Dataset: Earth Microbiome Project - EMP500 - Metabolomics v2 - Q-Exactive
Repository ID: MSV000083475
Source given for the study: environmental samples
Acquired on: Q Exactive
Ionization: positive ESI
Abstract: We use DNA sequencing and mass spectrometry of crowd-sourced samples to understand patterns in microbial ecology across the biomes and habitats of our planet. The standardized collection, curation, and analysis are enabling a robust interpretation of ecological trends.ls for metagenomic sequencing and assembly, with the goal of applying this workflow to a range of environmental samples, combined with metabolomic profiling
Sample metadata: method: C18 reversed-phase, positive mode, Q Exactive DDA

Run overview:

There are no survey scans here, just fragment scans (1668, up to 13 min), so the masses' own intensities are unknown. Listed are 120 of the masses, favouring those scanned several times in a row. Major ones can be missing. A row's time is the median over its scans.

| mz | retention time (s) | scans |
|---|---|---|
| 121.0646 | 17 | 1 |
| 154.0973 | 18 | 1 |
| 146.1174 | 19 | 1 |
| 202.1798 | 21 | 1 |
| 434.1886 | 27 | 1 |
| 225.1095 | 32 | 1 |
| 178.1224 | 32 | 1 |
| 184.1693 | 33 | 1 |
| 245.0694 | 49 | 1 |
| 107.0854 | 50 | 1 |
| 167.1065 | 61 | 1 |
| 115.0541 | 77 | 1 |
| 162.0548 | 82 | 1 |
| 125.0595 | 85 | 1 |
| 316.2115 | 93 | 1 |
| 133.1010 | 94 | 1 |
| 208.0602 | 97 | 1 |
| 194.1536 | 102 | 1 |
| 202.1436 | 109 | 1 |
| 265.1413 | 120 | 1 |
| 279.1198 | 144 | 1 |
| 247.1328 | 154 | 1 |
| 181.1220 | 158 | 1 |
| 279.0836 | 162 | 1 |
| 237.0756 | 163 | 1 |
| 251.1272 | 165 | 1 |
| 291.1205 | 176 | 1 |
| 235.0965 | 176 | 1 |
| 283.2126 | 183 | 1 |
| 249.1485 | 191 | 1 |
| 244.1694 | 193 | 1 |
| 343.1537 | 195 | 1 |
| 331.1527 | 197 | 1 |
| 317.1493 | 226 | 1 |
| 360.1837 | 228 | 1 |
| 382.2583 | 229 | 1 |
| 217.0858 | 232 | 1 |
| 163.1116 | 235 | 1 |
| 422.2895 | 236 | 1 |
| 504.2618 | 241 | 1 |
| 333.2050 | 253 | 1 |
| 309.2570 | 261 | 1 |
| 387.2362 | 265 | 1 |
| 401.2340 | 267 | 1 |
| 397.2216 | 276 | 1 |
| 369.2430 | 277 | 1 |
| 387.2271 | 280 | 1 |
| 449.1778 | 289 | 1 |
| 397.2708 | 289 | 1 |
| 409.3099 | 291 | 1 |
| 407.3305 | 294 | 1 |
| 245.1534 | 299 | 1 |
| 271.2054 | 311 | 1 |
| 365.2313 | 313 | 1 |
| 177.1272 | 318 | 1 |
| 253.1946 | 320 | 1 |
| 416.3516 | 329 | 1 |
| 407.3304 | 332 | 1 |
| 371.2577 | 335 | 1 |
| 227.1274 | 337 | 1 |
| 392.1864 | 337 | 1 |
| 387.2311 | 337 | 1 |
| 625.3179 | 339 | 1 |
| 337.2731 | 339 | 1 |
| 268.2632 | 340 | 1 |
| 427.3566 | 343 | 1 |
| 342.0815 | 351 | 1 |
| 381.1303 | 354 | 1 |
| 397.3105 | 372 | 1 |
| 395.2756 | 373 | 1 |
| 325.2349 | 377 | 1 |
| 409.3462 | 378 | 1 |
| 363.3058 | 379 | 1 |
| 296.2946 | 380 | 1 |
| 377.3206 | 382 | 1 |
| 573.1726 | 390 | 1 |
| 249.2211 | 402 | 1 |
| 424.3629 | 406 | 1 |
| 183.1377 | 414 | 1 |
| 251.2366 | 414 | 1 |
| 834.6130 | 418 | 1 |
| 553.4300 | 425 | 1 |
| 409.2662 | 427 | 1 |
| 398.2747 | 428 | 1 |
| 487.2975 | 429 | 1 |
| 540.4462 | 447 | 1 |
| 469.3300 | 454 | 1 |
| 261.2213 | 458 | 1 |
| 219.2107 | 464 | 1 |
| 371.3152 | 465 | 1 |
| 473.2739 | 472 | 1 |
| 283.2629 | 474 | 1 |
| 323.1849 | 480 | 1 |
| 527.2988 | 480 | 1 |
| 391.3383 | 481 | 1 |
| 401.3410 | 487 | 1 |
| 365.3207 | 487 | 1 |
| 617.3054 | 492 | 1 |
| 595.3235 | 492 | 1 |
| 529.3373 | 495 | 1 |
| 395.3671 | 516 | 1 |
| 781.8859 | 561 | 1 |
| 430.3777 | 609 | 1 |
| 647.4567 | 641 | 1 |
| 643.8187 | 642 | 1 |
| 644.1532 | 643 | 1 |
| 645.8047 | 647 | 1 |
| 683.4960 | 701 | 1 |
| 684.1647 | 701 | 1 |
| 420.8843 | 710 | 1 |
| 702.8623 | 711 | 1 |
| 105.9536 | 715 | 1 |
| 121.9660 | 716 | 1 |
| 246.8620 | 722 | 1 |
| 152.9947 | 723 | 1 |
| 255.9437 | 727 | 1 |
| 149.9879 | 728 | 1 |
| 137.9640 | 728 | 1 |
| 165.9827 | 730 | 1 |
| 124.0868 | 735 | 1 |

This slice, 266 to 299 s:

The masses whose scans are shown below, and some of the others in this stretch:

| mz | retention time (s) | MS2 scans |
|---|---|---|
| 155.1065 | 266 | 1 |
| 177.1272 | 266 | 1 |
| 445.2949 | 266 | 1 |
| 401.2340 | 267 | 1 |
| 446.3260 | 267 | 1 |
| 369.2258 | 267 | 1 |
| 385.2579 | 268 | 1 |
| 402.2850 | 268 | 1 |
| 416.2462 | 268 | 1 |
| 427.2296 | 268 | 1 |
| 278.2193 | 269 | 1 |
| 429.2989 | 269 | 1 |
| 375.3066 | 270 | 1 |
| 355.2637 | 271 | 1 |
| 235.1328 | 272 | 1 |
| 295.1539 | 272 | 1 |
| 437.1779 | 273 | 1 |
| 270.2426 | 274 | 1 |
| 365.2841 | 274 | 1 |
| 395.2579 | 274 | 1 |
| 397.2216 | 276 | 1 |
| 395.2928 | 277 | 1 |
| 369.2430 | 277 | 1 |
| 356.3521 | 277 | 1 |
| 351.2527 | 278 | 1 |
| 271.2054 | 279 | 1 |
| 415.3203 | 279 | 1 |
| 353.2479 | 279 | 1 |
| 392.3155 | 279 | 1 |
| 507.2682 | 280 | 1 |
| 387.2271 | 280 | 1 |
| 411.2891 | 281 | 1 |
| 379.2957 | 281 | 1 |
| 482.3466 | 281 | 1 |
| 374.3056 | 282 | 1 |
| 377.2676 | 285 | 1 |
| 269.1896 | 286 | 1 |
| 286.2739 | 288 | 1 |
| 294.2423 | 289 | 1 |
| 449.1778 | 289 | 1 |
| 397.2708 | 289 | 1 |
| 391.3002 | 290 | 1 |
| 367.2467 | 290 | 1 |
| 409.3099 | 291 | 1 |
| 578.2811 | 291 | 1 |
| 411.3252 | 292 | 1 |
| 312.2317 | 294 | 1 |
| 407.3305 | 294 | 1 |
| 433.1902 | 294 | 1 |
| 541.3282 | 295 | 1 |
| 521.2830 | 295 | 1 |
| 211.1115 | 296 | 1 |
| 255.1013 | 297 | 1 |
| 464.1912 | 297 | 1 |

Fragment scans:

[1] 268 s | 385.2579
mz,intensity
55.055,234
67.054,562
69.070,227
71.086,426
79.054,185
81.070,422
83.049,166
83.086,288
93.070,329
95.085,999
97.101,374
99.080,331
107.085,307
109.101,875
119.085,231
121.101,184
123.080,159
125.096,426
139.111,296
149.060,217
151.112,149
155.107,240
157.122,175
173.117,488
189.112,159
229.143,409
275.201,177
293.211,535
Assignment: A weak lead: MG 18:3;O2, C21H36O6, [M+H]+.
Assigned peaks:
55.055 C4H7+
67.054 C5H7+
69.070 C5H9+
71.086 C5H11+
79.054 C6H7+
81.070 C6H9+
83.049 C5H7O+
83.086 C6H11+
93.070 C7H9+
95.085 C7H11+
97.101 C7H13+
99.080 C6H11O+
107.085 C8H11+
109.101 C8H13+
119.085 C9H11+
123.080 C8H11O+
125.096 C8H13O+
139.111 C9H15O+
149.060 C9H9O2+
151.112 C10H15O+
155.107 C9H15O2+
157.122 C9H17O2+
173.117 C9H17O3+
189.112 C9H17O4+
229.143 C12H21O4+
275.201 C18H27O2+
293.211 C18H29O3+

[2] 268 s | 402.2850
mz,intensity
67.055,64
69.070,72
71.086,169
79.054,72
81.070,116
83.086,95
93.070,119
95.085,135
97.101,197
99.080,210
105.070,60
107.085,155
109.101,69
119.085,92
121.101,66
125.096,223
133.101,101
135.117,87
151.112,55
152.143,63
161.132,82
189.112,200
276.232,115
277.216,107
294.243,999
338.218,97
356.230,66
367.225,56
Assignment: Elutes with scan 1, and together they fit one molecule, C21H36O6, as [M+H]+ there and [M+NH4]+ here. So this ion is probably C21H40NO6+.
Assigned peaks:
67.055 C5H7+
69.070 C5H9+
71.086 C5H11+
79.054 C6H7+
81.070 C6H9+
83.086 C6H11+
93.070 C7H9+
95.085 C7H11+
97.101 C7H13+
99.080 C6H11O+
105.070 C8H9+
107.085 C8H11+
109.101 C8H13+
119.085 C9H11+
125.096 C8H13O+
135.117 C10H15+
151.112 C10H15O+
152.143 C10H18N+
161.132 C12H17+
189.112 C9H17O4+
276.232 C18H30NO+
277.216 C18H29O2+
294.243 C18H32NO2+

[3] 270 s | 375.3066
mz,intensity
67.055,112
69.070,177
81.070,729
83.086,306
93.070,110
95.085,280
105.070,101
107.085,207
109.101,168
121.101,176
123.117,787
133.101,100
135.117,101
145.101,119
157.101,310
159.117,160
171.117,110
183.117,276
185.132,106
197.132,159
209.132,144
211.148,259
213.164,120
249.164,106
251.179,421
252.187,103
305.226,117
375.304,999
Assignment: Fragments with one fitting formula: 171.117 C13H15+, 159.117 C12H15+, 157.101 C12H13+, 145.101 C11H13+, 135.117 C10H15+, 123.117 C9H15+, 109.101 C8H13+, 107.085 C8H11+, 105.070 C8H9+, 95.085 C7H11+, 93.070 C7H9+, 83.086 C6H11+, 81.070 C6H9+, 69.070 C5H9+, 67.055 C5H7+.

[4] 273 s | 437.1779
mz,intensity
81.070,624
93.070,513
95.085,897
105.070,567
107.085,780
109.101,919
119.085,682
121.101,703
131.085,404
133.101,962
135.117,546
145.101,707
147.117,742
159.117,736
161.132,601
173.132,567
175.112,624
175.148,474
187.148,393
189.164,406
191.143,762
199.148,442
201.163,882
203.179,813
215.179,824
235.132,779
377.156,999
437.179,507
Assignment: Best ion formula, uncertain: C20H30NaO9+.
Assigned peaks:
81.070 C6H9+
93.070 C7H9+
95.085 C7H11+
105.070 C8H9+
107.085 C8H11+
109.101 C8H13+
119.085 C9H11+
131.085 C10H11+
135.117 C10H15+
145.101 C11H13+
147.117 C11H15+
159.117 C12H15+
161.132 C12H17+
173.132 C13H17+
175.112 C12H15O+
175.148 C13H19+
187.148 C14H19+
189.164 C14H21+
191.143 C13H19O+
199.148 C15H19+
201.163 C15H21+
203.179 C15H23+
215.179 C16H23+
235.132 C14H19O3+
377.156 C18H26NaO7+
437.179 C20H30NaO9+ (precursor)

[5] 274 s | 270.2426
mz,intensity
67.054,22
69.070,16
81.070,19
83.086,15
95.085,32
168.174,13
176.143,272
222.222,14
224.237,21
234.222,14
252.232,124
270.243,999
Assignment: Likely formula C16H31NO2 ([M+H]+, ion C16H32NO2+).

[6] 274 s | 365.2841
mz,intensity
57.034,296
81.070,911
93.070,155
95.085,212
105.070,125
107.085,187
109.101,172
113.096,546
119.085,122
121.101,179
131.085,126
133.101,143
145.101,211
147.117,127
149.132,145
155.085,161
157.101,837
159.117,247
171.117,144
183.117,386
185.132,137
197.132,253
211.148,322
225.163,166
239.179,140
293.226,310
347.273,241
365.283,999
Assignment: Composition C26H37O+; not identified further. This scan alone may not settle the call.
Assigned peaks:
57.034 C3H5O+
81.070 C6H9+
93.070 C7H9+
95.085 C7H11+
105.070 C8H9+
107.085 C8H11+
109.101 C8H13+
113.096 C7H13O+
119.085 C9H11+
131.085 C10H11+
145.101 C11H13+
147.117 C11H15+
149.132 C11H17+
155.085 C12H11+
157.101 C12H13+
159.117 C12H15+
171.117 C13H15+
183.117 C14H15+
185.132 C14H17+
197.132 C15H17+
211.148 C16H19+
225.163 C17H21+
239.179 C18H23+
293.226 C22H29+
347.273 C26H35+
365.283 C26H37O+ (precursor)

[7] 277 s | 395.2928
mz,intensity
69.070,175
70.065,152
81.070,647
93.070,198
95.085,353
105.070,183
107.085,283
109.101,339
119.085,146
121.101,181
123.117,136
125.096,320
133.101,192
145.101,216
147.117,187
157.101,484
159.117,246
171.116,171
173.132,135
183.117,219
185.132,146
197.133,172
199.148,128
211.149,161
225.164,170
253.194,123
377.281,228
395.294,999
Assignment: Fragments with one fitting formula: 173.132 C13H17+, 171.116 C13H15+, 159.117 C12H15+, 157.101 C12H13+, 147.117 C11H15+, 145.101 C11H13+, 125.096 C8H13O+, 123.117 C9H15+, 119.085 C9H11+, 109.101 C8H13+, 107.085 C8H11+, 105.070 C8H9+, 95.085 C7H11+, 93.070 C7H9+, 81.070 C6H9+, 70.065 C4H8N+, 69.070 C5H9+. Possible markers: 70.065 (proline immonium).

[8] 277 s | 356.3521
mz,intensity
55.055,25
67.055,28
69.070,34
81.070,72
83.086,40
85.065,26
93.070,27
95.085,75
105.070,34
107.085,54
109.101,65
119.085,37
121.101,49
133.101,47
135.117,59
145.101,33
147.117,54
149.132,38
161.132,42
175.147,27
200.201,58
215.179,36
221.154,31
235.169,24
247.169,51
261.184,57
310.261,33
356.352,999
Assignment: Best ion formula, uncertain: C22H46NO2+.
Assigned peaks:
55.055 C4H7+
67.055 C5H7+
69.070 C5H9+
81.070 C6H9+
83.086 C6H11+
85.065 C5H9O+
93.070 C7H9+
95.085 C7H11+
105.070 C8H9+
107.085 C8H11+
109.101 C8H13+
119.085 C9H11+
135.117 C10H15+
147.117 C11H15+
149.132 C11H17+
161.132 C12H17+
175.147 C13H19+
200.201 C12H26NO+
356.352 C22H46NO2+ (precursor)

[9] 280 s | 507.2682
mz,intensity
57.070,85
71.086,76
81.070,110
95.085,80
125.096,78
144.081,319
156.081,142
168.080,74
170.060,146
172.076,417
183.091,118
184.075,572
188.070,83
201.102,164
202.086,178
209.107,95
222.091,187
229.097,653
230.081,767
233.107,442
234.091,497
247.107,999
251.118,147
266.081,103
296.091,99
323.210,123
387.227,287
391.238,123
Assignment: Fragments with one fitting formula: 156.081 C11H10N+, 144.081 C10H10N+, 125.096 C8H13O+, 95.085 C7H11+, 81.070 C6H9+, 71.086 C5H11+, 57.070 C4H9+.

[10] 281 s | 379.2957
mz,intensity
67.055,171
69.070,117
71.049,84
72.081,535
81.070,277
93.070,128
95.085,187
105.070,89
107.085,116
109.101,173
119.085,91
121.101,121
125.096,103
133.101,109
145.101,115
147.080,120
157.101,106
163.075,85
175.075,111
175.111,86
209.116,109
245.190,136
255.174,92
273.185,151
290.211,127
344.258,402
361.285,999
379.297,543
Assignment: Likely formula C22H38N2O3 ([M+H]+, ion C22H39N2O3+).
Assigned peaks:
67.055 C5H7+
69.070 C5H9+
71.049 C4H7O+
72.081 C4H10N+
81.070 C6H9+
93.070 C7H9+
95.085 C7H11+
105.070 C8H9+
107.085 C8H11+
109.101 C8H13+
119.085 C9H11+
125.096 C8H13O+
145.101 C11H13+
147.080 C10H11O+
157.101 C12H13+
163.075 C10H11O2+
175.075 C11H11O2+
175.111 C12H15O+
245.190 C17H25O+
290.211 C18H28NO2+
344.258 C22H34NO2+
361.285 C22H37N2O2+
379.297 C22H39N2O3+ (precursor)

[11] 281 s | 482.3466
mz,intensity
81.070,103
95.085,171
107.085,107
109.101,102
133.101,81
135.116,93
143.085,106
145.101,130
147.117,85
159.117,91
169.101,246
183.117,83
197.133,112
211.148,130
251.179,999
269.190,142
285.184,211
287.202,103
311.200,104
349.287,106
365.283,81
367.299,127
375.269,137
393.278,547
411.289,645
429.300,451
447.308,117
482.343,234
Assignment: Likely formula C27H44O6 ([M+NH4]+, ion C27H48NO6+). Likely class: Steroids and steroid derivatives.
Assigned peaks:
81.070 C6H9+
95.085 C7H11+
107.085 C8H11+
109.101 C8H13+
135.116 C10H15+
143.085 C11H11+
145.101 C11H13+
147.117 C11H15+
159.117 C12H15+
169.101 C13H13+
183.117 C14H15+
197.133 C15H17+
211.148 C16H19+
251.179 C19H23+
365.283 C26H37O+
367.299 C26H39O+
393.278 C27H37O2+
411.289 C27H39O3+
429.300 C27H41O4+
482.343 C27H48NO6+ (precursor)

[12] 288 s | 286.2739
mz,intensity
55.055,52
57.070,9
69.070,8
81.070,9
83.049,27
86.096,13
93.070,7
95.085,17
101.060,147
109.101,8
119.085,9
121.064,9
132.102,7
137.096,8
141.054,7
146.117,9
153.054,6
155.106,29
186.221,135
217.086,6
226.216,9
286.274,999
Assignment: Likely formula C17H36NO2 ([M]+, ion C17H36NO2+). Likely class: Fatty Acyls.
Assigned peaks:
55.055 C4H7+
57.070 C4H9+
69.070 C5H9+
81.070 C6H9+
83.049 C5H7O+
86.096 C5H12N+
93.070 C7H9+
95.085 C7H11+
101.060 C5H9O2+
109.101 C8H13+
119.085 C9H11+
132.102 C6H14NO2+
137.096 C9H13O+
146.117 C7H16NO2+
155.106 C9H15O2+
186.221 C12H28N+
226.216 C14H28NO+
286.274 C17H36NO2+ (precursor)
Candidates for C17H36NO2 [M]+, with the chance of each:
CCCCCCCCCC[N+](C)(C)CCCCC(=O)O (in silico): 0.19
not listed: 0.81

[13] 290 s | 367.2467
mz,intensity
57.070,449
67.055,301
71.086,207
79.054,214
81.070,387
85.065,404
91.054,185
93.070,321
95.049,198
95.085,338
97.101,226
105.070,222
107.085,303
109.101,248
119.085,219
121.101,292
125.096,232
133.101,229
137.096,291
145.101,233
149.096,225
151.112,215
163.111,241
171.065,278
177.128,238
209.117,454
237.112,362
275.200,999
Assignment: Level 3: related to MG 18:3, with +O -H2 (+13.9793 Da). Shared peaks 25, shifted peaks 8. That gives C21H34O5 ([M+H]+). The formula is firmer than the structure.
Assigned peaks:
57.070 C4H9+
67.055 C5H7+
79.054 C6H7+
81.070 C6H9+
85.065 C5H9O+
91.054 C7H7+
93.070 C7H9+
95.049 C6H7O+
95.085 C7H11+
97.101 C7H13+
105.070 C8H9+
107.085 C8H11+
109.101 C8H13+
119.085 C9H11+
137.096 C9H13O+
145.101 C11H13+
149.096 C10H13O+
151.112 C10H15O+
163.111 C11H15O+
177.128 C12H17O+
275.200 C18H27O2+

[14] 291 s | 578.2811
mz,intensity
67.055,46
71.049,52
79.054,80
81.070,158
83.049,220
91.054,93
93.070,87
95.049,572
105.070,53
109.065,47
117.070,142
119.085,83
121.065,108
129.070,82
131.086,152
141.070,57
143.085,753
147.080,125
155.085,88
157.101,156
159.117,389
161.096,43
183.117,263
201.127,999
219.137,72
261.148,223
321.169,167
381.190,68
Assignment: Likely formula C26H40O13 ([M+NH4]+, ion C26H44NO13+).
Assigned peaks:
67.055 C5H7+
71.049 C4H7O+
79.054 C6H7+
81.070 C6H9+
83.049 C5H7O+
91.054 C7H7+
93.070 C7H9+
95.049 C6H7O+
105.070 C8H9+
109.065 C7H9O+
117.070 C9H9+
119.085 C9H11+
121.065 C8H9O+
129.070 C10H9+
131.086 C10H11+
141.070 C11H9+
143.085 C11H11+
147.080 C10H11O+
155.085 C12H11+
157.101 C12H13+
159.117 C12H15+
161.096 C11H13O+
183.117 C14H15+
201.127 C14H17O+
219.137 C14H19O2+
261.148 C16H21O3+
321.169 C18H25O5+
381.190 C20H29O7+

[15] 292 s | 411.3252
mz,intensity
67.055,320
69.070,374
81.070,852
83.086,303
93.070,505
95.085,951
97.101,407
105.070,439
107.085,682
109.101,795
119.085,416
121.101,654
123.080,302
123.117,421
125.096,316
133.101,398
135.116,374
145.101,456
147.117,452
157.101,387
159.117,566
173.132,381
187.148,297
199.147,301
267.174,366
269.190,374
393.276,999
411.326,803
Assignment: Composition C28H43O2+; not identified further.
Assigned peaks:
67.055 C5H7+
69.070 C5H9+
81.070 C6H9+
83.086 C6H11+
93.070 C7H9+
95.085 C7H11+
97.101 C7H13+
105.070 C8H9+
107.085 C8H11+
109.101 C8H13+
119.085 C9H11+
123.080 C8H11O+
123.117 C9H15+
125.096 C8H13O+
135.116 C10H15+
145.101 C11H13+
147.117 C11H15+
157.101 C12H13+
159.117 C12H15+
173.132 C13H17+
187.148 C14H19+
199.147 C15H19+
267.174 C19H23O+
269.190 C19H25O+
411.326 C28H43O2+ (precursor)
Candidates for C28H44O3 [M+H-H2O]+, with the chance of each:
Ergosterol peroxide, CC(C)C(C)C=CC(C)C1CCC2C1(C)CCC1C23C=CC2(CC(O)CCC12C)OO3: 0.22
not listed: 0.78

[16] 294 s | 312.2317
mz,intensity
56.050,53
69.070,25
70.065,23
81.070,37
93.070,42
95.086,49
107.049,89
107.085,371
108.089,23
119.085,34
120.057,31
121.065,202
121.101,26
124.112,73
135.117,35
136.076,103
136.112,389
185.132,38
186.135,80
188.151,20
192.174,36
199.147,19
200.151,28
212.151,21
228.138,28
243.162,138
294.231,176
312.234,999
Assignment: Formula candidates: C21H30NO+ 0.78. The first would be C21H29NO as [M+H]+. Assuming C21H30NO+: peaks explained: 228.138 C15H18NO+, 199.147 C15H19+, 192.174 C13H22N+, 185.132 C14H17+, 136.112 C9H14N+, 136.076 C8H10NO+, 135.117 C10H15+, 124.112 C8H14N+, 121.065 C8H9O+, 119.085 C9H11+, 107.085 C8H11+, 107.049 C7H7O+, 95.086 C7H11+, 93.070 C7H9+, 81.070 C6H9+, 70.065 C4H8N+, 69.070 C5H9+, 56.050 C3H6N+.

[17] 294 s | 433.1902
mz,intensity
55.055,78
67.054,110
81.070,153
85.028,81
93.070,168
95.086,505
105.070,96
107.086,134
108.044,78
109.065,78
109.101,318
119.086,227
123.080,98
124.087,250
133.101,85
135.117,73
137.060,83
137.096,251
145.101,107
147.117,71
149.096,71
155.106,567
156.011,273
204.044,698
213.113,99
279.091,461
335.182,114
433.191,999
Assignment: Likely formula C21H28N4O4S ([M+H]+, ion C21H29N4O4S+). Likely class: Benzene and substituted derivatives.
Assigned peaks:
55.055 C4H7+
67.054 C5H7+
81.070 C6H9+
85.028 C4H5O2+
93.070 C7H9+
95.086 C7H11+
105.070 C8H9+
107.086 C8H11+
108.044 C6H6NO+
109.065 C7H9O+
109.101 C8H13+
119.086 C9H11+
123.080 C8H11O+
124.087 C6H10N3+
135.117 C10H15+
137.060 C8H9O2+
137.096 C9H13O+
145.101 C11H13+
147.117 C11H15+
149.096 C10H13O+
155.106 C9H15O2+
156.011 C6H6NO2S+
279.091 C12H15N4O2S+
433.191 C21H29N4O4S+ (precursor)

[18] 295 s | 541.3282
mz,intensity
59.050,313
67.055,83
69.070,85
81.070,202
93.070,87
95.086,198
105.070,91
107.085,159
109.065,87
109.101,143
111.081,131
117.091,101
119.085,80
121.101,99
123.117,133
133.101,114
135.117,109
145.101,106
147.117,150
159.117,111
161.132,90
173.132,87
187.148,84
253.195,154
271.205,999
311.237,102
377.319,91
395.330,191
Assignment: Formula candidates: C29H50O7P+ 0.58. The first would be C29H49O7P as [M+H]+. Assuming C29H50O7P+: fragment formulas: 395.330 C28H43O+, 377.319 C28H41+, 311.237 C22H31O+, 271.205 C19H27O+, 253.195 C19H25+, 187.148 C14H19+, 173.132 C13H17+, 161.132 C12H17+, 159.117 C12H15+, 147.117 C11H15+, 145.101 C11H13+, 135.117 C10H15+, 123.117 C9H15+, 119.085 C9H11+, 117.091 C6H13O2+, 111.081 C7H11O+, 109.101 C8H13+, 109.065 C7H9O+, 107.085 C8H11+, 105.070 C8H9+, 95.086 C7H11+, 93.070 C7H9+, 81.070 C6H9+, 69.070 C5H9+, 67.055 C5H7+, 59.050 C3H7O+.

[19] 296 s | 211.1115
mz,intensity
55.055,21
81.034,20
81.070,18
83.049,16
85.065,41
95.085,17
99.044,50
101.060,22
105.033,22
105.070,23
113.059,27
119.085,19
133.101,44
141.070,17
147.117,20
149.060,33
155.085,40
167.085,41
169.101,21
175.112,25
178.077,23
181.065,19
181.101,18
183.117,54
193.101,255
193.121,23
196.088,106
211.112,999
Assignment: Composition C15H15O+; not identified further.
Assigned peaks:
55.055 C4H7+
81.034 C5H5O+
81.070 C6H9+
83.049 C5H7O+
85.065 C5H9O+
95.085 C7H11+
105.033 C7H5O+
105.070 C8H9+
119.085 C9H11+
141.070 C11H9+
155.085 C12H11+
167.085 C13H11+
169.101 C13H13+
181.065 C13H9O+
181.101 C14H13+
183.117 C14H15+
193.101 C15H13+
196.088 C14H12O+•
211.112 C15H15O+ (precursor)

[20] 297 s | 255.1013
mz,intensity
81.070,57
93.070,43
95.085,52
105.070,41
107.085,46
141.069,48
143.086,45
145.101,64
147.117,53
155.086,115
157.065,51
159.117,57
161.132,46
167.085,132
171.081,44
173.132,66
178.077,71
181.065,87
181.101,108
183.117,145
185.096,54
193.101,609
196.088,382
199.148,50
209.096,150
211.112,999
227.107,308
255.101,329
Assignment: Composition C16H15O3+; not identified further.
Assigned peaks:
81.070 C6H9+
93.070 C7H9+
105.070 C8H9+
107.085 C8H11+
141.069 C11H9+
143.086 C11H11+
155.086 C12H11+
157.065 C11H9O+
167.085 C13H11+
171.081 C12H11O+
181.065 C13H9O+
181.101 C14H13+
183.117 C14H15+
185.096 C13H13O+
193.101 C15H13+
196.088 C14H12O+•
209.096 C15H13O+
211.112 C15H15O+
227.107 C15H15O2+
255.101 C16H15O3+ (precursor)

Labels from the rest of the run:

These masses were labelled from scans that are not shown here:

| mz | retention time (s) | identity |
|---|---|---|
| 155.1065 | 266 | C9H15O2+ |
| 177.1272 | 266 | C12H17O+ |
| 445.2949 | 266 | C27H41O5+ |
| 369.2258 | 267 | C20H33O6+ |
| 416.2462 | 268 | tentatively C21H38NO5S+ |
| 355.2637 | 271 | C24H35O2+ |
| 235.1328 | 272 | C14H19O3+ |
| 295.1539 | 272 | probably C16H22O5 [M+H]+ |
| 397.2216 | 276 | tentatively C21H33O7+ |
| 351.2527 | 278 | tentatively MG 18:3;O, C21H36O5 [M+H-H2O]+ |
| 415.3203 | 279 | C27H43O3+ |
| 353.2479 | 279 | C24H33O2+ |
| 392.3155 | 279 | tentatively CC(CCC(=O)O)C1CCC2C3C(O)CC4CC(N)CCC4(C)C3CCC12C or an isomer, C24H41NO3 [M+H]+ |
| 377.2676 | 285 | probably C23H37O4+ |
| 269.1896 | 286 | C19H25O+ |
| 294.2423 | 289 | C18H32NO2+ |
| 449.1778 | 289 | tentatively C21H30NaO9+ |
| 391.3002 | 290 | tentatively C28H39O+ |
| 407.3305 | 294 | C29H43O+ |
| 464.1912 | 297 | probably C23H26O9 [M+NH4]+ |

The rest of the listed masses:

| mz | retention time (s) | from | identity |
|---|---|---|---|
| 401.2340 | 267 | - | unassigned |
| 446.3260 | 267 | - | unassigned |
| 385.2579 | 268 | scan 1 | tentatively MG 18:3;O2, C21H36O6 [M+H]+ |
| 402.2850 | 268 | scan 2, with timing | probably [M+NH4]+ of the molecule that gives 385.2579 (tentatively MG 18:3;O2) |
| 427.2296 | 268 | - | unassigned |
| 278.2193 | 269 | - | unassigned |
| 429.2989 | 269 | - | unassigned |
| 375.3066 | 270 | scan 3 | unassigned |
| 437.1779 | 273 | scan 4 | tentatively C20H30NaO9+ |
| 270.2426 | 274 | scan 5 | probably C16H31NO2 [M+H]+ |
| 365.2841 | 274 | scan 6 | probably C26H37O+ |
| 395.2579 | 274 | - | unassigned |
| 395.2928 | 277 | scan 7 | unassigned |
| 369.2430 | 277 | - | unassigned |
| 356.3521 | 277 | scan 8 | tentatively C22H46NO2+ |
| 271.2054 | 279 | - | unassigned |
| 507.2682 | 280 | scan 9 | unassigned |
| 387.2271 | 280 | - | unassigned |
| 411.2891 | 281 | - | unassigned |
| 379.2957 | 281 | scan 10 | probably C22H38N2O3 [M+H]+ |
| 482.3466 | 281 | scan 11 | probably C27H44O6 [M+NH4]+ |
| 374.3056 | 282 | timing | probably [M+H-H2O]+ of the molecule that gives 392.3155 (C24H41NO3) |
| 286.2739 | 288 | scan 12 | probably C17H36NO2 [M]+ |
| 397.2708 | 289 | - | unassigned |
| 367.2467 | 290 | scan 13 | probably C21H34O5 [M+H]+ |
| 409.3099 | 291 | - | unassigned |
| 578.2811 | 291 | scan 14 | probably C26H40O13 [M+NH4]+ |
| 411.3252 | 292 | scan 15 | C28H43O2+ |
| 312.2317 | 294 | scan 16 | unassigned |
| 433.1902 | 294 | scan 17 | probably C21H28N4O4S [M+H]+ |
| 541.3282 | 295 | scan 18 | unassigned |
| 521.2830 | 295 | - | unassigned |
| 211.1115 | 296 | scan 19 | C15H15O+ |
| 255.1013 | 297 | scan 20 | C16H15O3+ |

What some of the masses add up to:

- At 268 s, 2 masses probably come from one molecule, tentatively MG 18:3;O2 (C21H36O6): 385.2579 [M+H]+ and 402.2850 [M+NH4]+.
- At 279 s, 2 masses probably come from one molecule, tentatively CC(CCC(=O)O)C1CCC2C3C(O)CC4CC(N)CCC4(C)C3CCC12C or an isomer (C24H41NO3): 392.3155 [M+H]+ and 374.3056 [M+H-H2O]+.